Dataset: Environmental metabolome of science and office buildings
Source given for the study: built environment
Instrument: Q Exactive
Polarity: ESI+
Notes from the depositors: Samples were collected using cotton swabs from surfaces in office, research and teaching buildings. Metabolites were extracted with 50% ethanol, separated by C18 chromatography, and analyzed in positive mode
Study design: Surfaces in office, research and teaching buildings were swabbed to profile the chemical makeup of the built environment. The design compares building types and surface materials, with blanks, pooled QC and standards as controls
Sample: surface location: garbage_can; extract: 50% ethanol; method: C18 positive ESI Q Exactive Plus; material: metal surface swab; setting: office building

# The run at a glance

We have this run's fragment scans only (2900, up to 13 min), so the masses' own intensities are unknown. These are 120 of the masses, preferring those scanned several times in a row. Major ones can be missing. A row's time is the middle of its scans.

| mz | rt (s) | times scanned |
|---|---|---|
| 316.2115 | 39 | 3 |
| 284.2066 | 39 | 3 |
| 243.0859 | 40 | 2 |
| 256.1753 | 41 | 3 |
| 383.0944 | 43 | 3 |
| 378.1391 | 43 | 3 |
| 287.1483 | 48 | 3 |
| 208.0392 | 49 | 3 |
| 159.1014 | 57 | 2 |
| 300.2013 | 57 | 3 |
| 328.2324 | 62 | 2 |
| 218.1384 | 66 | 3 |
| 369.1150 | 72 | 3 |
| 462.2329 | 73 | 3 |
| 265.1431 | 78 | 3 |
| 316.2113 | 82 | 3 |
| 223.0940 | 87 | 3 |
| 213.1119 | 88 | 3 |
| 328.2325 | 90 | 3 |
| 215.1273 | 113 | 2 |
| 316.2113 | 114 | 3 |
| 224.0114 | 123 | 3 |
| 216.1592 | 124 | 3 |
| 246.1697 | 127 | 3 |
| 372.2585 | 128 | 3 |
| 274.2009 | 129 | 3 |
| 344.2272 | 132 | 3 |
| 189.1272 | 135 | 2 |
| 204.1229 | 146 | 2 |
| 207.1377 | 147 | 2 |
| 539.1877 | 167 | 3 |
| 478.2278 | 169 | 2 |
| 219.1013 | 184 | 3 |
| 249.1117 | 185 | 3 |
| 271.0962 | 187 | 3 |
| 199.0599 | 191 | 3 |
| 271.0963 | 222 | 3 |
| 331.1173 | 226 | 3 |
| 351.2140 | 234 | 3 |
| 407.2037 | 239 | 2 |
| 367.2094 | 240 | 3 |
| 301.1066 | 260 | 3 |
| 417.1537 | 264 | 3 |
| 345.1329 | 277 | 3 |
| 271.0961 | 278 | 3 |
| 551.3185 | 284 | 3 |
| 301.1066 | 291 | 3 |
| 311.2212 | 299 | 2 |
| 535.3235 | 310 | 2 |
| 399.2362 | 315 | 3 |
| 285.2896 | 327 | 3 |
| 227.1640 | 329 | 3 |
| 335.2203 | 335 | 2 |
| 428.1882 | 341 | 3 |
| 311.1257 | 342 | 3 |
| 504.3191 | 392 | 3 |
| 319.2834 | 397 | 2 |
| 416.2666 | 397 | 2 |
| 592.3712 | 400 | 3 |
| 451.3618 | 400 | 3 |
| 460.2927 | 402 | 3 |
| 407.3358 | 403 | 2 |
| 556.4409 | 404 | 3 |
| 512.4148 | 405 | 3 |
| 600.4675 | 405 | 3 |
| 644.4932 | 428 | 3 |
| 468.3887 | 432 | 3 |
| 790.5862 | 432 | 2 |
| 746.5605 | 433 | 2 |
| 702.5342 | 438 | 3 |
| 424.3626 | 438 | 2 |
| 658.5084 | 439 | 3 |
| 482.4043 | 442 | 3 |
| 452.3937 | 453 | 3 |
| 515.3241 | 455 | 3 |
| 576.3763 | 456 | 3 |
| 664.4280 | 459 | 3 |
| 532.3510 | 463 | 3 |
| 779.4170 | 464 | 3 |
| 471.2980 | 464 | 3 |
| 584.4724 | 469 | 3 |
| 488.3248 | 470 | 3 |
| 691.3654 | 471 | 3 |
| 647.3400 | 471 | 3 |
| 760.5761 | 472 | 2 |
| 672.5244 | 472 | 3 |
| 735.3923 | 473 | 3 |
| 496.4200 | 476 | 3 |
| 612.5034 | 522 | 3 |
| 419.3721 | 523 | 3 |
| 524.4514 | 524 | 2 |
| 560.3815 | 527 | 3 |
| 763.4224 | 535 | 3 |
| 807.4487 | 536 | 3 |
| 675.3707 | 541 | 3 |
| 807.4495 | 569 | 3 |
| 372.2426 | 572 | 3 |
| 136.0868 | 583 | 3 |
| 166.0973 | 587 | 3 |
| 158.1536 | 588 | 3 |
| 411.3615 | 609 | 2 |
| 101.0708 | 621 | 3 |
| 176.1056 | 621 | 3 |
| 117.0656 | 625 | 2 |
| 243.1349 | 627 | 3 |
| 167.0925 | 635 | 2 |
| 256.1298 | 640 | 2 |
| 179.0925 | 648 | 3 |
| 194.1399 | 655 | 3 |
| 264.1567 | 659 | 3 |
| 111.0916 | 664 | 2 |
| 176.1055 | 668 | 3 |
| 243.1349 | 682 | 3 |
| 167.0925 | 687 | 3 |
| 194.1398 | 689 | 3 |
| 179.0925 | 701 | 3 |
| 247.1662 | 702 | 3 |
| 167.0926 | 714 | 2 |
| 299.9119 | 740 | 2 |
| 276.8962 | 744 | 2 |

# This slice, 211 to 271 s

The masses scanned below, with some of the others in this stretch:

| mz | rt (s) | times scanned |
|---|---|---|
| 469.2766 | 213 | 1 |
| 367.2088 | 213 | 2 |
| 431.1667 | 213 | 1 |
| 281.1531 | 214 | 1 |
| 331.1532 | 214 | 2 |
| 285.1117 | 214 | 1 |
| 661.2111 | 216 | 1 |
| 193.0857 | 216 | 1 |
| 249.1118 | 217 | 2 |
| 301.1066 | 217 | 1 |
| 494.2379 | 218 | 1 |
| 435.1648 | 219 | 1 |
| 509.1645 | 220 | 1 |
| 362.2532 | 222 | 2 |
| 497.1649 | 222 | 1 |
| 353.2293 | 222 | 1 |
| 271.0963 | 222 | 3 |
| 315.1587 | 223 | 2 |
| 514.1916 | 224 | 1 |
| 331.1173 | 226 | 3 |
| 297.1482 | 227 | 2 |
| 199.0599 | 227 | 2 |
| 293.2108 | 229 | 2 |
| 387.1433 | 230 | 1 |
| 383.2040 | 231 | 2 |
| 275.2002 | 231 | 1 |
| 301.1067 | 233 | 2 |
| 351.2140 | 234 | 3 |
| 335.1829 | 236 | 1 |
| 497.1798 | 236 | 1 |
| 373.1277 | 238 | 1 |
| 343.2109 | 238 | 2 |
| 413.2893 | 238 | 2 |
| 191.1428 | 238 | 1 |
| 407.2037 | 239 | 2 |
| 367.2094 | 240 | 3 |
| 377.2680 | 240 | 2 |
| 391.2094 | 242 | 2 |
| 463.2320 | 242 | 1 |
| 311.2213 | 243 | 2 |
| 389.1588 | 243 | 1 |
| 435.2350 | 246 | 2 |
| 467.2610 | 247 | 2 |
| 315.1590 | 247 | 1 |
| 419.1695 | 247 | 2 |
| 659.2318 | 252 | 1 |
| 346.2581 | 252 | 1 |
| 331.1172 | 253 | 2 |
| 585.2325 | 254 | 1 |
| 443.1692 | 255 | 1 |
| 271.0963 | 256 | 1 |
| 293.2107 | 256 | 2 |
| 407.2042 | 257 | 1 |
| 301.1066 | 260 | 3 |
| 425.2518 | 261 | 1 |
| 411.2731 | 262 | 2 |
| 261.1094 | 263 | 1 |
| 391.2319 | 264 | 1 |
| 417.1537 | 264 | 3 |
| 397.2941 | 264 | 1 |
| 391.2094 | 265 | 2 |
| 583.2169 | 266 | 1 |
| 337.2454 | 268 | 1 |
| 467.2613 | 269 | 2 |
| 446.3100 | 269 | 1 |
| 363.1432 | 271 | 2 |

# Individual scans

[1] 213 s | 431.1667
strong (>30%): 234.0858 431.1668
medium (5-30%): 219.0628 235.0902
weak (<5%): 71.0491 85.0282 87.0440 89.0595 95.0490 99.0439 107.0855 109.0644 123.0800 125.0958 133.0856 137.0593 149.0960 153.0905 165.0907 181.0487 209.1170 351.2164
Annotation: Best ion formula, uncertain: C21H28NaO8+. (p = 0.85).
Assigned peaks: 87.0440: C4H7O2+; 89.0595: C4H9O2+; 99.0439: C5H7O2+; 109.0644: C7H9O+; 137.0593: C8H9O2+; 219.0628: C10H12NaO4+; 234.0858: C11H15NaO4+•; 431.1668: precursor

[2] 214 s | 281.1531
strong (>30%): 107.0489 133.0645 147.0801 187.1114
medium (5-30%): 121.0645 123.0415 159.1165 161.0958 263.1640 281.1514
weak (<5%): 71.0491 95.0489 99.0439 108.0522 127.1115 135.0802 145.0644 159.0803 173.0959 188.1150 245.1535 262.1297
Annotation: Composition C19H21O2+; not identified further. (p = 0.98).
Assigned peaks: 107.0489: C7H7O+; 121.0645: C8H9O+; 133.0645: C9H9O+; 147.0801: C10H11O+; 159.1165: C12H15+; 161.0958: C11H13O+; 187.1114: C13H15O+ (C6H6O lost); 281.1514: precursor

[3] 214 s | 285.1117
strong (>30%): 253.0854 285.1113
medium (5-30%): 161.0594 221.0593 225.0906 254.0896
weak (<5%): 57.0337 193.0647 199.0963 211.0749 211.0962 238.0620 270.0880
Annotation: Composition C17H17O4+; not identified further. (p = 1.00).
Assigned peaks: 161.0594: C10H9O2+; 193.0647: C14H9O+ (C3H8O3 lost); 221.0593: C15H9O2+; 225.0906: C15H13O2+ (C2H4O2 lost); 253.0854: C16H13O3+ (CH4O lost); 285.1113: precursor

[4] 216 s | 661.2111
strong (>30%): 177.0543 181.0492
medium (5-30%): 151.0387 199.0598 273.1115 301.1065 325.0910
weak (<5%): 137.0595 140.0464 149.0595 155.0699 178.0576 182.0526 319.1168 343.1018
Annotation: Composition C32H37O15+; not identified further. (p = 0.98).
Assigned peaks: 149.0595: C9H9O2+; 151.0387: C8H7O3+; 155.0699: C8H11O3+; 177.0543: C10H9O3+; 181.0492: C9H9O4+; 199.0598: C9H11O5+; 273.1115: C16H17O4+; 301.1065: C17H17O5+; 325.0910: C15H17O8+

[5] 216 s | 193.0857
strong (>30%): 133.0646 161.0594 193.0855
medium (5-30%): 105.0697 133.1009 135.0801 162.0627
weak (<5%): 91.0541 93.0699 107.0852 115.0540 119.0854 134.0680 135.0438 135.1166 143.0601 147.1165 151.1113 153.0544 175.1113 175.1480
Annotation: Composition C11H13O3+; not identified further. (p = 1.00).
Assigned peaks: 105.0697: C8H9+ (C3H4O3 lost); 133.0646: C9H9O+ (C2H4O2 lost); 135.0801: C9H11O+ (C2H2O2 lost); 161.0594: C10H9O2+ (CH4O lost); 193.0855: precursor

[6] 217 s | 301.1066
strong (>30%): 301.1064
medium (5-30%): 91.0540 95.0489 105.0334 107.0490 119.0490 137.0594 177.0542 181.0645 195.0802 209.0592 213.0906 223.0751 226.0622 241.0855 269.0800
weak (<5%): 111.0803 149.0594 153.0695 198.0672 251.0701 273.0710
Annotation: Composition C17H17O5+; not identified further. (p = 1.00).
Assigned peaks: 91.0540: C7H7+; 95.0489: C6H7O+; 105.0334: C7H5O+; 107.0490: C7H7O+; 111.0803: C7H11O+; 119.0490: C8H7O+; 137.0594: C8H9O2+; 149.0594: C9H9O2+; 153.0695: C12H9+; 177.0542: C10H9O3+; 181.0645: C13H9O+; 195.0802: C14H11O+; 198.0672: C13H10O2+•; 209.0592: C14H9O2+ (C3H8O3 lost); 213.0906: C14H13O2+ (C3H4O3 lost); 223.0751: C15H11O2+ (C2H6O3 lost); 226.0622: C14H10O3+•; 241.0855: C15H13O3+ (C2H4O2 lost); 251.0701: C16H11O3+; 269.0800: C16H13O4+ (CH4O lost); 301.1064: precursor

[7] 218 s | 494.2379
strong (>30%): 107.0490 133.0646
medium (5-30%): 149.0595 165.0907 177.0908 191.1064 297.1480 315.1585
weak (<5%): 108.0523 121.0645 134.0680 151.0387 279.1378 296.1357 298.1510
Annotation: [M+NH4]+, C25H32O9, O=C(CCc1ccc(O)cc1)CC(CCc1ccc(O)cc1)OC1OC(CO)C(O)C(O)C1O, 1,7-bis(4-hydroxyphenyl)-5-[(2R,3R,4S,5S,6R)-3,4,5-trihydroxy-6-(hydroxymethyl)oxan-2-yl]oxyheptan-3-one [level 2] A positional isomer or stereoisomer could give the same spectrum. Class: Phenylpropanoids and polyketides > Diarylheptanoids.
Assigned peaks: 107.0490: C7H7O+; 121.0645: C8H9O+; 133.0646: C9H9O+; 149.0595: C9H9O2+; 165.0907: C10H13O2+; 177.0908: C11H13O2+; 191.1064: C12H15O2+; 297.1480: C19H21O3+; 315.1585: C19H23O4+

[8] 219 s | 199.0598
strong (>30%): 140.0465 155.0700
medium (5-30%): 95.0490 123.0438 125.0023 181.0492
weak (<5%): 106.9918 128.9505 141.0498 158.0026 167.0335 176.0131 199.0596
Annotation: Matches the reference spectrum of Syringic acid. Formula C9H10O5, ion [M+H]+, structure COc1cc(C(=O)O)cc(OC)c1O. (Benzenoids > Benzene and substituted derivatives).
Assigned peaks: 95.0490: C6H7O+; 123.0438: C7H7O2+ (C2H4O3 lost); 140.0465: C7H8O3+•; 155.0700: C8H11O3+ (CO2 lost); 167.0335: C8H7O4+ (CH4O lost); 181.0492: C9H9O4+ (H2O lost); 199.0596: precursor

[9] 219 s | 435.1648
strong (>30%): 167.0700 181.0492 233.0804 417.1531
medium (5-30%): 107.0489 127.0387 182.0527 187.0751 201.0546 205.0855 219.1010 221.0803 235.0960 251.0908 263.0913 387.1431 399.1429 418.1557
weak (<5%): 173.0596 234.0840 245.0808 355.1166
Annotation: Ion C22H27O9+, likely [M+H]+ of C22H26O9; structure open. (p = 0.99). Likely class: Furanoid lignans.
Possible structures for C22H26O9 [M+H]+ (probability): Ciwujiatone, COc1cc(C(=O)C2COC(c3cc(OC)c(O)c(OC)c3)C2CO)cc(OC)c1O (0.45); COc1cc(C2OCC3C2COC3(O)c2cc(OC)c(O)c(OC)c2)cc(OC)c1O (in silico) (0.03); none of these (0.52)
Assigned peaks: 107.0489: C7H7O+; 127.0387: C6H7O3+; 167.0700: C9H11O3+; 173.0596: C11H9O2+; 181.0492: C9H9O4+; 187.0751: C12H11O2+; 201.0546: C12H9O3+; 205.0855: C12H13O3+; 219.1010: C13H15O3+; 221.0803: C12H13O4+; 233.0804: C13H13O4+; 235.0960: C13H15O4+; 245.0808: C14H13O4+; 251.0908: C13H15O5+; 263.0913: C14H15O5+; 355.1166: C20H19O6+; 387.1431: C21H23O7+ (CH4O2 lost); 399.1429: C22H23O7+ (2 H2O lost); 417.1531: C22H25O8+ (H2O lost)

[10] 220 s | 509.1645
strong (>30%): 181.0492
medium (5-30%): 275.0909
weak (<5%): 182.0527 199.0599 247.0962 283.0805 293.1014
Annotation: Composition C24H29O12+; not identified further. (p = 0.99).
Assigned peaks: 181.0492: C9H9O4+; 275.0909: C15H15O5+; 283.0805: C13H15O7+

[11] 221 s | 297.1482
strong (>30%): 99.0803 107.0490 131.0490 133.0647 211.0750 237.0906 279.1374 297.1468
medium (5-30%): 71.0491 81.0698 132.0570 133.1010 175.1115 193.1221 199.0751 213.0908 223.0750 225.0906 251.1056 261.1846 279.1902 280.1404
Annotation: Composition C19H21O3+; not identified further. (p = 1.00).
Assigned peaks: 71.0491: C4H7O+; 81.0698: C6H9+; 99.0803: C6H11O+; 107.0490: C7H7O+; 131.0490: C9H7O+; 132.0570: C9H8O+•; 133.0647: C9H9O+; 133.1010: C10H13+; 175.1115: C12H15O+; 193.1221: C12H17O2+; 199.0751: C13H11O2+ (C6H10O lost); 211.0750: C14H11O2+ (C5H10O lost); 213.0908: C14H13O2+ (C5H8O lost); 223.0750: C15H11O2+ (C4H10O lost); 225.0906: C15H13O2+ (C4H8O lost); 237.0906: C16H13O2+ (C3H8O lost); 251.1056: C17H15O2+ (C2H6O lost); 279.1374: C19H19O2+ (H2O lost); 297.1468: precursor

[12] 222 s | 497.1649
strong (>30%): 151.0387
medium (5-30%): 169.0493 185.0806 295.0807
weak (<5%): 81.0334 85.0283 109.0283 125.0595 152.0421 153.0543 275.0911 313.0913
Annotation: Composition C23H29O12+; not identified further. (p = 1.00). Likely class: Tannins.
Assigned peaks: 151.0387: C8H7O3+; 169.0493: C8H9O4+; 185.0806: C9H13O4+; 295.0807: C14H15O7+

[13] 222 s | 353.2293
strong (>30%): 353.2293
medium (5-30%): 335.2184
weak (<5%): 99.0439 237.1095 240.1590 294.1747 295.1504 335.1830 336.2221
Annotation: Ion C18H34NaO5+, likely [M+Na]+ of C18H34O5; structure open. (p = 0.97).
Assigned peaks: 99.0439: C5H7O2+; 237.1095: C11H18NaO4+; 295.1504: C14H24NaO5+ (C4H10 lost); 335.2184: C18H32NaO4+ (H2O lost); 353.2293: precursor

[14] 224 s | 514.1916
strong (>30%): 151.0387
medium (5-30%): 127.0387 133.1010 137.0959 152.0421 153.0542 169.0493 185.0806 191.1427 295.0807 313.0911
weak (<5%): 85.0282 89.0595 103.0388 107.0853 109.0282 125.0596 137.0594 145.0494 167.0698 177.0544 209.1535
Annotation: [M+NH4]+ of C23H28O12; a weak lead is COc1cc(C(=O)OCC2OC(Oc3cc(OC)c(OC)c(OC)c3)C(O)C(O)C2O)ccc1O or something close to it. (p = 0.52). Likely class: Tannins.
Possible structures for C23H28O12 [M+NH4]+ (probability): COc1cc(C(=O)OCC2OC(Oc3cc(OC)c(OC)c(OC)c3)C(O)C(O)C2O)ccc1O (0.11); none of these (0.89)
Assigned peaks: 127.0387: C6H7O3+; 133.1010: C10H13+; 137.0959: C9H13O+; 151.0387: C8H7O3+; 153.0542: C8H9O3+; 169.0493: C8H9O4+; 185.0806: C9H13O4+; 191.1427: C13H19O+; 295.0807: C14H15O7+; 313.0911: C14H17O8+

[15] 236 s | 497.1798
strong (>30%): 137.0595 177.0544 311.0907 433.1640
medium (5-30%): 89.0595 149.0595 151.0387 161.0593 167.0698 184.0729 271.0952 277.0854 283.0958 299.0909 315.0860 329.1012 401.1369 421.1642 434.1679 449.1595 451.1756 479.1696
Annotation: Composition C27H29O9+; not identified further. (p = 0.95).
Assigned peaks: 89.0595: C4H9O2+; 137.0595: C8H9O2+; 149.0595: C9H9O2+; 151.0387: C8H7O3+; 161.0593: C10H9O2+; 167.0698: C9H11O3+; 177.0544: C10H9O3+; 271.0952: C16H15O4+; 277.0854: C18H13O3+; 283.0958: C17H15O4+; 299.0909: C17H15O5+; 311.0907: C18H15O5+; 315.0860: C17H15O6+; 329.1012: C18H17O6+; 401.1369: C25H21O5+; 421.1642: C25H25O6+ (C2H4O3 lost); 433.1640: C26H25O6+ (CH2O2 + H2O lost); 449.1595: C26H25O7+ (CH4O2 lost); 451.1756: C26H27O7+ (CH2O2 lost); 479.1696: C27H27O8+ (H2O lost)

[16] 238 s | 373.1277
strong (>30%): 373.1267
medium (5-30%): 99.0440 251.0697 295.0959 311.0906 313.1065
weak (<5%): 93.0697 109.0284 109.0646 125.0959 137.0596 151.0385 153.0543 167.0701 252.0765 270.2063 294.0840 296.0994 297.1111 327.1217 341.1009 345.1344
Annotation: Composition C20H21O7+; not identified further. (p = 0.98).
Assigned peaks: 93.0697: C7H9+; 99.0440: C5H7O2+; 109.0284: C6H5O2+; 109.0646: C7H9O+; 125.0959: C8H13O+; 137.0596: C8H9O2+; 151.0385: C8H7O3+; 153.0543: C8H9O3+; 167.0701: C9H11O3+; 251.0697: C16H11O3+; 295.0959: C18H15O4+ (C2H6O3 lost); 297.1111: C18H17O4+ (C2H4O3 lost); 311.0906: C18H15O5+ (C2H6O2 lost); 313.1065: C18H17O5+ (C2H4O2 lost); 327.1217: C19H19O5+ (CH2O2 lost); 341.1009: C19H17O6+ (CH4O lost); 373.1267: precursor

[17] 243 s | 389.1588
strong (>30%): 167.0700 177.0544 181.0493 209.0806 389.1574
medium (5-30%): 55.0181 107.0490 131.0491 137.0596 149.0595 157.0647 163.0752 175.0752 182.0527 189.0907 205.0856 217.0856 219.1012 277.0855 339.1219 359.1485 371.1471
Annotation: Composition C21H25O7+; not identified further. (p = 1.00). Likely class: Furanoid lignans.
Assigned peaks: 55.0181: C3H3O+; 107.0490: C7H7O+; 131.0491: C9H7O+; 137.0596: C8H9O2+; 149.0595: C9H9O2+; 157.0647: C11H9O+; 163.0752: C10H11O2+; 167.0700: C9H11O3+; 175.0752: C11H11O2+; 177.0544: C10H9O3+; 181.0493: C9H9O4+; 189.0907: C12H13O2+; 205.0856: C12H13O3+; 209.0806: C11H13O4+; 217.0856: C13H13O3+; 219.1012: C13H15O3+; 277.0855: C18H13O3+; 339.1219: C20H19O5+; 359.1485: C20H23O6+ (CH2O lost); 389.1574: precursor

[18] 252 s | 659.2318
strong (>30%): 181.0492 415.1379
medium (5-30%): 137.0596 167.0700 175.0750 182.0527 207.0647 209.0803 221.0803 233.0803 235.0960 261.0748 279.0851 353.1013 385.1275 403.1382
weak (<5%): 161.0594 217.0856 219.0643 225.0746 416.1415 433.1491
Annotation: Ion C33H39O14+, likely [M+H]+ of C33H38O14; structure open. (p = 0.98). Likely class: Furanoid lignans.
Assigned peaks: 137.0596: C8H9O2+; 161.0594: C10H9O2+; 167.0700: C9H11O3+; 175.0750: C11H11O2+; 181.0492: C9H9O4+; 207.0647: C11H11O4+; 209.0803: C11H13O4+; 217.0856: C13H13O3+; 219.0643: C12H11O4+; 221.0803: C12H13O4+; 225.0746: C11H13O5+; 233.0803: C13H13O4+; 235.0960: C13H15O4+; 261.0748: C14H13O5+; 279.0851: C14H15O6+; 353.1013: C20H17O6+; 385.1275: C21H21O7+; 403.1382: C21H23O8+; 415.1379: C22H23O8+; 433.1491: C22H25O9+

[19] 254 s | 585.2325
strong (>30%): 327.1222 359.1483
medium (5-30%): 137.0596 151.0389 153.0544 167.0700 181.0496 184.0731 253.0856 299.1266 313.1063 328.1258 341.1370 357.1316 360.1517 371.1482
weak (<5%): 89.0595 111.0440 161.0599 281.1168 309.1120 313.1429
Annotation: Ion C31H37O11+, likely [M+H]+ of C31H36O11; structure open. (p = 0.85).
Possible structures for C31H36O11 [M+H]+ (probability): COc1cc(C(=O)C(CO)Oc2c(OC)cc(C3Oc4c(OC)cc(CCCO)cc4C3CO)cc2OC)ccc1O (in silico) (0.17); COC1=CC2(C=C(OC)C1=O)C(CO)C(c1ccc(O)c(OC)c1)OC2C(CO)Oc1ccc(C=CCO)cc1OC (0.03); none of these (0.80)
Assigned peaks: 89.0595: C4H9O2+; 111.0440: C6H7O2+; 137.0596: C8H9O2+; 151.0389: C8H7O3+; 153.0544: C8H9O3+; 161.0599: C10H9O2+; 167.0700: C9H11O3+; 181.0496: C9H9O4+; 253.0856: C16H13O3+; 281.1168: C18H17O3+; 299.1266: C18H19O4+; 309.1120: C19H17O4+; 313.1063: C18H17O5+; 313.1429: C19H21O4+; 327.1222: C19H19O5+; 341.1370: C20H21O5+; 357.1316: C20H21O6+; 359.1483: C20H23O6+; 371.1482: C21H23O6+

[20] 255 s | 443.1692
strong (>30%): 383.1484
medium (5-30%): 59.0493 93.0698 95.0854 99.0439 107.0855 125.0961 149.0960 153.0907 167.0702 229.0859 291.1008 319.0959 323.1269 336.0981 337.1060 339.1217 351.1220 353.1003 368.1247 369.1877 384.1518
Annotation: Best ion formula, uncertain: C24H27O8+. (p = 0.83).
Possible structures for C24H26O8 [M+H]+ (probability): COCC1OC(=O)c2c(C)oc3c2C1(C)C1=C(C3=O)C2CCC(=O)C2(C)CC1OC(C)=O (0.14); COCC1OC(=O)c2coc3c2C1(C)C1=C(C3=O)C2(C)CCC(=O)C2(C)CC1OC(C)=O (0.11); C=C1CC2C3=C(C(OC(C)=O)CC2(C)C1O)C1(C)c2c(coc2C3=O)C(=O)OC1COC (0.04); none of these (0.71)
Assigned peaks: 59.0493: C3H7O+; 93.0698: C7H9+; 95.0854: C7H11+; 99.0439: C5H7O2+; 107.0855: C8H11+; 125.0961: C8H13O+; 149.0960: C10H13O+; 153.0907: C9H13O2+; 167.0702: C9H11O3+; 229.0859: C14H13O3+; 291.1008: C19H15O3+; 323.1269: C20H19O4+; 337.1060: C20H17O5+; 339.1217: C20H19O5+; 351.1220: C21H19O5+ (C3H8O3 lost); 368.1247: C21H20O6+•; 383.1484: C22H23O6+ (C2H4O2 lost)

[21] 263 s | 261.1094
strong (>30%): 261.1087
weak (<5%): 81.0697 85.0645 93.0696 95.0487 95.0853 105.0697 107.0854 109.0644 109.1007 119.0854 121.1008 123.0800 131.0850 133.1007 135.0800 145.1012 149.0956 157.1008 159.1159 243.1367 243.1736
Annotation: Ion C13H18NaO4+, likely [M+Na]+ of C13H18O4; structure open. (p = 0.96).
Assigned peaks: 81.0697: C6H9+; 85.0645: C5H9O+; 93.0696: C7H9+; 95.0487: C6H7O+; 95.0853: C7H11+; 105.0697: C8H9+; 107.0854: C8H11+; 109.0644: C7H9O+; 109.1007: C8H13+; 119.0854: C9H11+; 121.1008: C9H13+; 123.0800: C8H11O+; 131.0850: C10H11+; 133.1007: C10H13+; 135.0800: C9H11O+; 145.1012: C11H13+; 149.0956: C10H13O+; 157.1008: C12H13+; 159.1159: C12H15+; 261.1087: precursor

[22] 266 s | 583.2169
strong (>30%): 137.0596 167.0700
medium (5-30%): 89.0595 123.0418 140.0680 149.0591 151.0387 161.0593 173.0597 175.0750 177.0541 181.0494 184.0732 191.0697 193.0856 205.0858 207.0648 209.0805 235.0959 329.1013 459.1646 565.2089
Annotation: Composition C31H35O11+; not identified further. (p = 1.00).
Assigned peaks: 89.0595: C4H9O2+; 137.0596: C8H9O2+; 149.0591: C9H9O2+; 151.0387: C8H7O3+; 161.0593: C10H9O2+; 167.0700: C9H11O3+; 173.0597: C11H9O2+; 175.0750: C11H11O2+; 177.0541: C10H9O3+; 181.0494: C9H9O4+; 191.0697: C11H11O3+; 193.0856: C11H13O3+; 205.0858: C12H13O3+; 207.0648: C11H11O4+; 209.0805: C11H13O4+; 235.0959: C13H15O4+; 329.1013: C18H17O6+; 459.1646: C24H27O9+

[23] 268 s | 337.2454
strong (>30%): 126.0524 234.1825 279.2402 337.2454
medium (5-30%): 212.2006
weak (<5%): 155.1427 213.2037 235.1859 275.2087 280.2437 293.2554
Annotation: Likely 2-[3-(decanoylamino)propyl-dimethylazaniumyl]acetate, CCCCCCCCCC(=O)NCCC[N+](C)(C)CC(=O)[O-] (C17H34N2O3, [M+Na]+). (p = 0.72).
Possible structures for C17H34N2O3 [M+Na]+ (probability): 2-[3-(decanoylamino)propyl-dimethylazaniumyl]acetate, CCCCCCCCCC(=O)NCCC[N+](C)(C)CC(=O)[O-] (0.72); none of these (0.28)
Assigned peaks: 126.0524: C4H9NNaO2+; 212.2006: C13H26NO+ (*CCCNC(=O)CCCCCCCCC); 234.1825: C13H25NNaO+; 279.2402: C15H32N2NaO+ (*[N+](C)(C)CCCNC(=O)CCCCCCCCC); 337.2454: precursor

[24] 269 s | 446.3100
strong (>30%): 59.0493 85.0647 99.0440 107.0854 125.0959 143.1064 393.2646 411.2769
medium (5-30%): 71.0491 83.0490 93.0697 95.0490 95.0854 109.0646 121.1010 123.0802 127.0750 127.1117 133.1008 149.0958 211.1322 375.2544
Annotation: Ion C23H44NO7+, likely [M+NH4]+ of C23H40O7; structure open. (p = 0.92).
Assigned peaks: 59.0493: C3H7O+; 71.0491: C4H7O+; 83.0490: C5H7O+; 85.0647: C5H9O+; 93.0697: C7H9+; 95.0490: C6H7O+; 95.0854: C7H11+; 99.0440: C5H7O2+; 107.0854: C8H11+; 109.0646: C7H9O+; 121.1010: C9H13+; 123.0802: C8H11O+; 125.0959: C8H13O+; 127.0750: C7H11O2+; 127.1117: C8H15O+; 133.1008: C10H13+; 143.1064: C8H15O2+; 149.0958: C10H13O+; 211.1322: C12H19O3+

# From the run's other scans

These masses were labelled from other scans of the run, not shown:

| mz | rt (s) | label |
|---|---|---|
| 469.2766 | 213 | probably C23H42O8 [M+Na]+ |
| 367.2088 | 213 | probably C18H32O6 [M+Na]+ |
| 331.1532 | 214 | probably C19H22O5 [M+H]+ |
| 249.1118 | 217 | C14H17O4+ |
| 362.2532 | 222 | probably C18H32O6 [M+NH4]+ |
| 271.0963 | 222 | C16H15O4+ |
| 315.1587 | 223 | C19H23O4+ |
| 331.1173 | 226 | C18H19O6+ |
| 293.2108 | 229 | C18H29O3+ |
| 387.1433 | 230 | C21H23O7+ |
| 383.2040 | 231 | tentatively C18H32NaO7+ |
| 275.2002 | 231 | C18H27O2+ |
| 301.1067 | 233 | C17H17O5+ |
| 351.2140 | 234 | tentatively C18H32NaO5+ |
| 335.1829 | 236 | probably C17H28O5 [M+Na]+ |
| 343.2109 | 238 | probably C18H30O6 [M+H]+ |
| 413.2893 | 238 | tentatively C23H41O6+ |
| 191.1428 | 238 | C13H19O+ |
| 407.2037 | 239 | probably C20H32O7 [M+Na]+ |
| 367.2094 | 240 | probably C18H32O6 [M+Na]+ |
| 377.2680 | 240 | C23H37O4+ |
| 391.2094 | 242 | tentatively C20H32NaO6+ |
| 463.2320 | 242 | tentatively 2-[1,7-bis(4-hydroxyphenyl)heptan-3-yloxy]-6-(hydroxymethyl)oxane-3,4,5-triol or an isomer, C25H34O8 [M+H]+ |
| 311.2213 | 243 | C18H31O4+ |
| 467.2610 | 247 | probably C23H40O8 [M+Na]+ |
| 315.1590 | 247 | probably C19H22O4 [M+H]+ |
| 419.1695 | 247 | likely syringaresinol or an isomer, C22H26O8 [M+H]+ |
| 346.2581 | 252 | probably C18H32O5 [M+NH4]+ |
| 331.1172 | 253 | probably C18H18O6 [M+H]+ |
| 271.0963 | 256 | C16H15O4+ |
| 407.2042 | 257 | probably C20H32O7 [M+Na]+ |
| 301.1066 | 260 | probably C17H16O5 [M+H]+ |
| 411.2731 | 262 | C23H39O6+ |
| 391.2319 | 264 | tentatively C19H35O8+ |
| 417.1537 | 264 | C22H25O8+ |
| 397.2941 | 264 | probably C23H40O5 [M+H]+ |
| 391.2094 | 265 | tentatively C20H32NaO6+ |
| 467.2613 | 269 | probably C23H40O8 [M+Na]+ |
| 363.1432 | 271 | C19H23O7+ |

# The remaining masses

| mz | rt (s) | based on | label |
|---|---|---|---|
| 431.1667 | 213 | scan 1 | tentatively C21H28NaO8+ |
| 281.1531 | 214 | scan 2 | C19H21O2+ |
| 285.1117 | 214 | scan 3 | C17H17O4+ |
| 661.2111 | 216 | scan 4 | C32H37O15+ |
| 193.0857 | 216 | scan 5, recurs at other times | C11H13O3+ (perhaps background, or a peak's tail) |
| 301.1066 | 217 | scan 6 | C17H17O5+ |
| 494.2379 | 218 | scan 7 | putatively 1,7-bis(4-hydroxyphenyl)-5-[(2R,3R,4S,5S,6R)-3,4,5-trihydroxy-6-(hydroxymethyl)oxan-2-yl]oxyheptan-3-one or an isomer, C25H32O9 [M+NH4]+ |
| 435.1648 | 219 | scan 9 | probably C22H26O9 [M+H]+ |
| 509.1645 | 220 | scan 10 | C24H29O12+ |
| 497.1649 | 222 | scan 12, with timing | probably [M+H]+ of the molecule that gives 514.1916 (C23H28O12) |
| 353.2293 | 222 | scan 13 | probably C18H34O5 [M+Na]+ |
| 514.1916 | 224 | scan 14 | tentatively COc1cc(C(=O)OCC2OC(Oc3cc(OC)c(OC)c(OC)c3)C(O)C(O)C2O)ccc1O or an isomer, C23H28O12 [M+NH4]+ |
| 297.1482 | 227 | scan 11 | C19H21O3+ |
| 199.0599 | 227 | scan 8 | putatively Syringic acid, C9H10O5 [M+H]+ |
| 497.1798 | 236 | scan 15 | C27H29O9+ |
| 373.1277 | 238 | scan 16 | C20H21O7+ |
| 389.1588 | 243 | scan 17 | C21H25O7+ |
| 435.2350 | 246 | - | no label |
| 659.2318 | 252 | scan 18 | probably C33H38O14 [M+H]+ |
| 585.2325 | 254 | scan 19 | probably C31H36O11 [M+H]+ |
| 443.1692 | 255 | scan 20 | tentatively C24H27O8+ |
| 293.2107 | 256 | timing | probably [M+H-2H2O]+ of the molecule that gives 346.2581 (C18H32O5) |
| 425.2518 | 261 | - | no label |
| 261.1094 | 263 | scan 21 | probably C13H18O4 [M+Na]+ |
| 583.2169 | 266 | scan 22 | C31H35O11+ |
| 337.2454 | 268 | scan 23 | likely 2-[3-(decanoylamino)propyl-dimethylazaniumyl]acetate, C17H34N2O3 [M+Na]+, usually a lab contaminant |
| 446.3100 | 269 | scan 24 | probably C23H40O7 [M+NH4]+ |

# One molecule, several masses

- At 224 s, 2 masses probably come from one molecule, tentatively COc1cc(C(=O)OCC2OC(Oc3cc(OC)c(OC)c(OC)c3)C(O)C(O)C2O)ccc1O or an isomer (C23H28O12): 514.1916 [M+NH4]+ and 497.1649 [M+H]+.
- At 252 s, 2 masses probably come from one molecule, C18H32O5: 346.2581 [M+NH4]+ and 293.2107 [M+H-2H2O]+.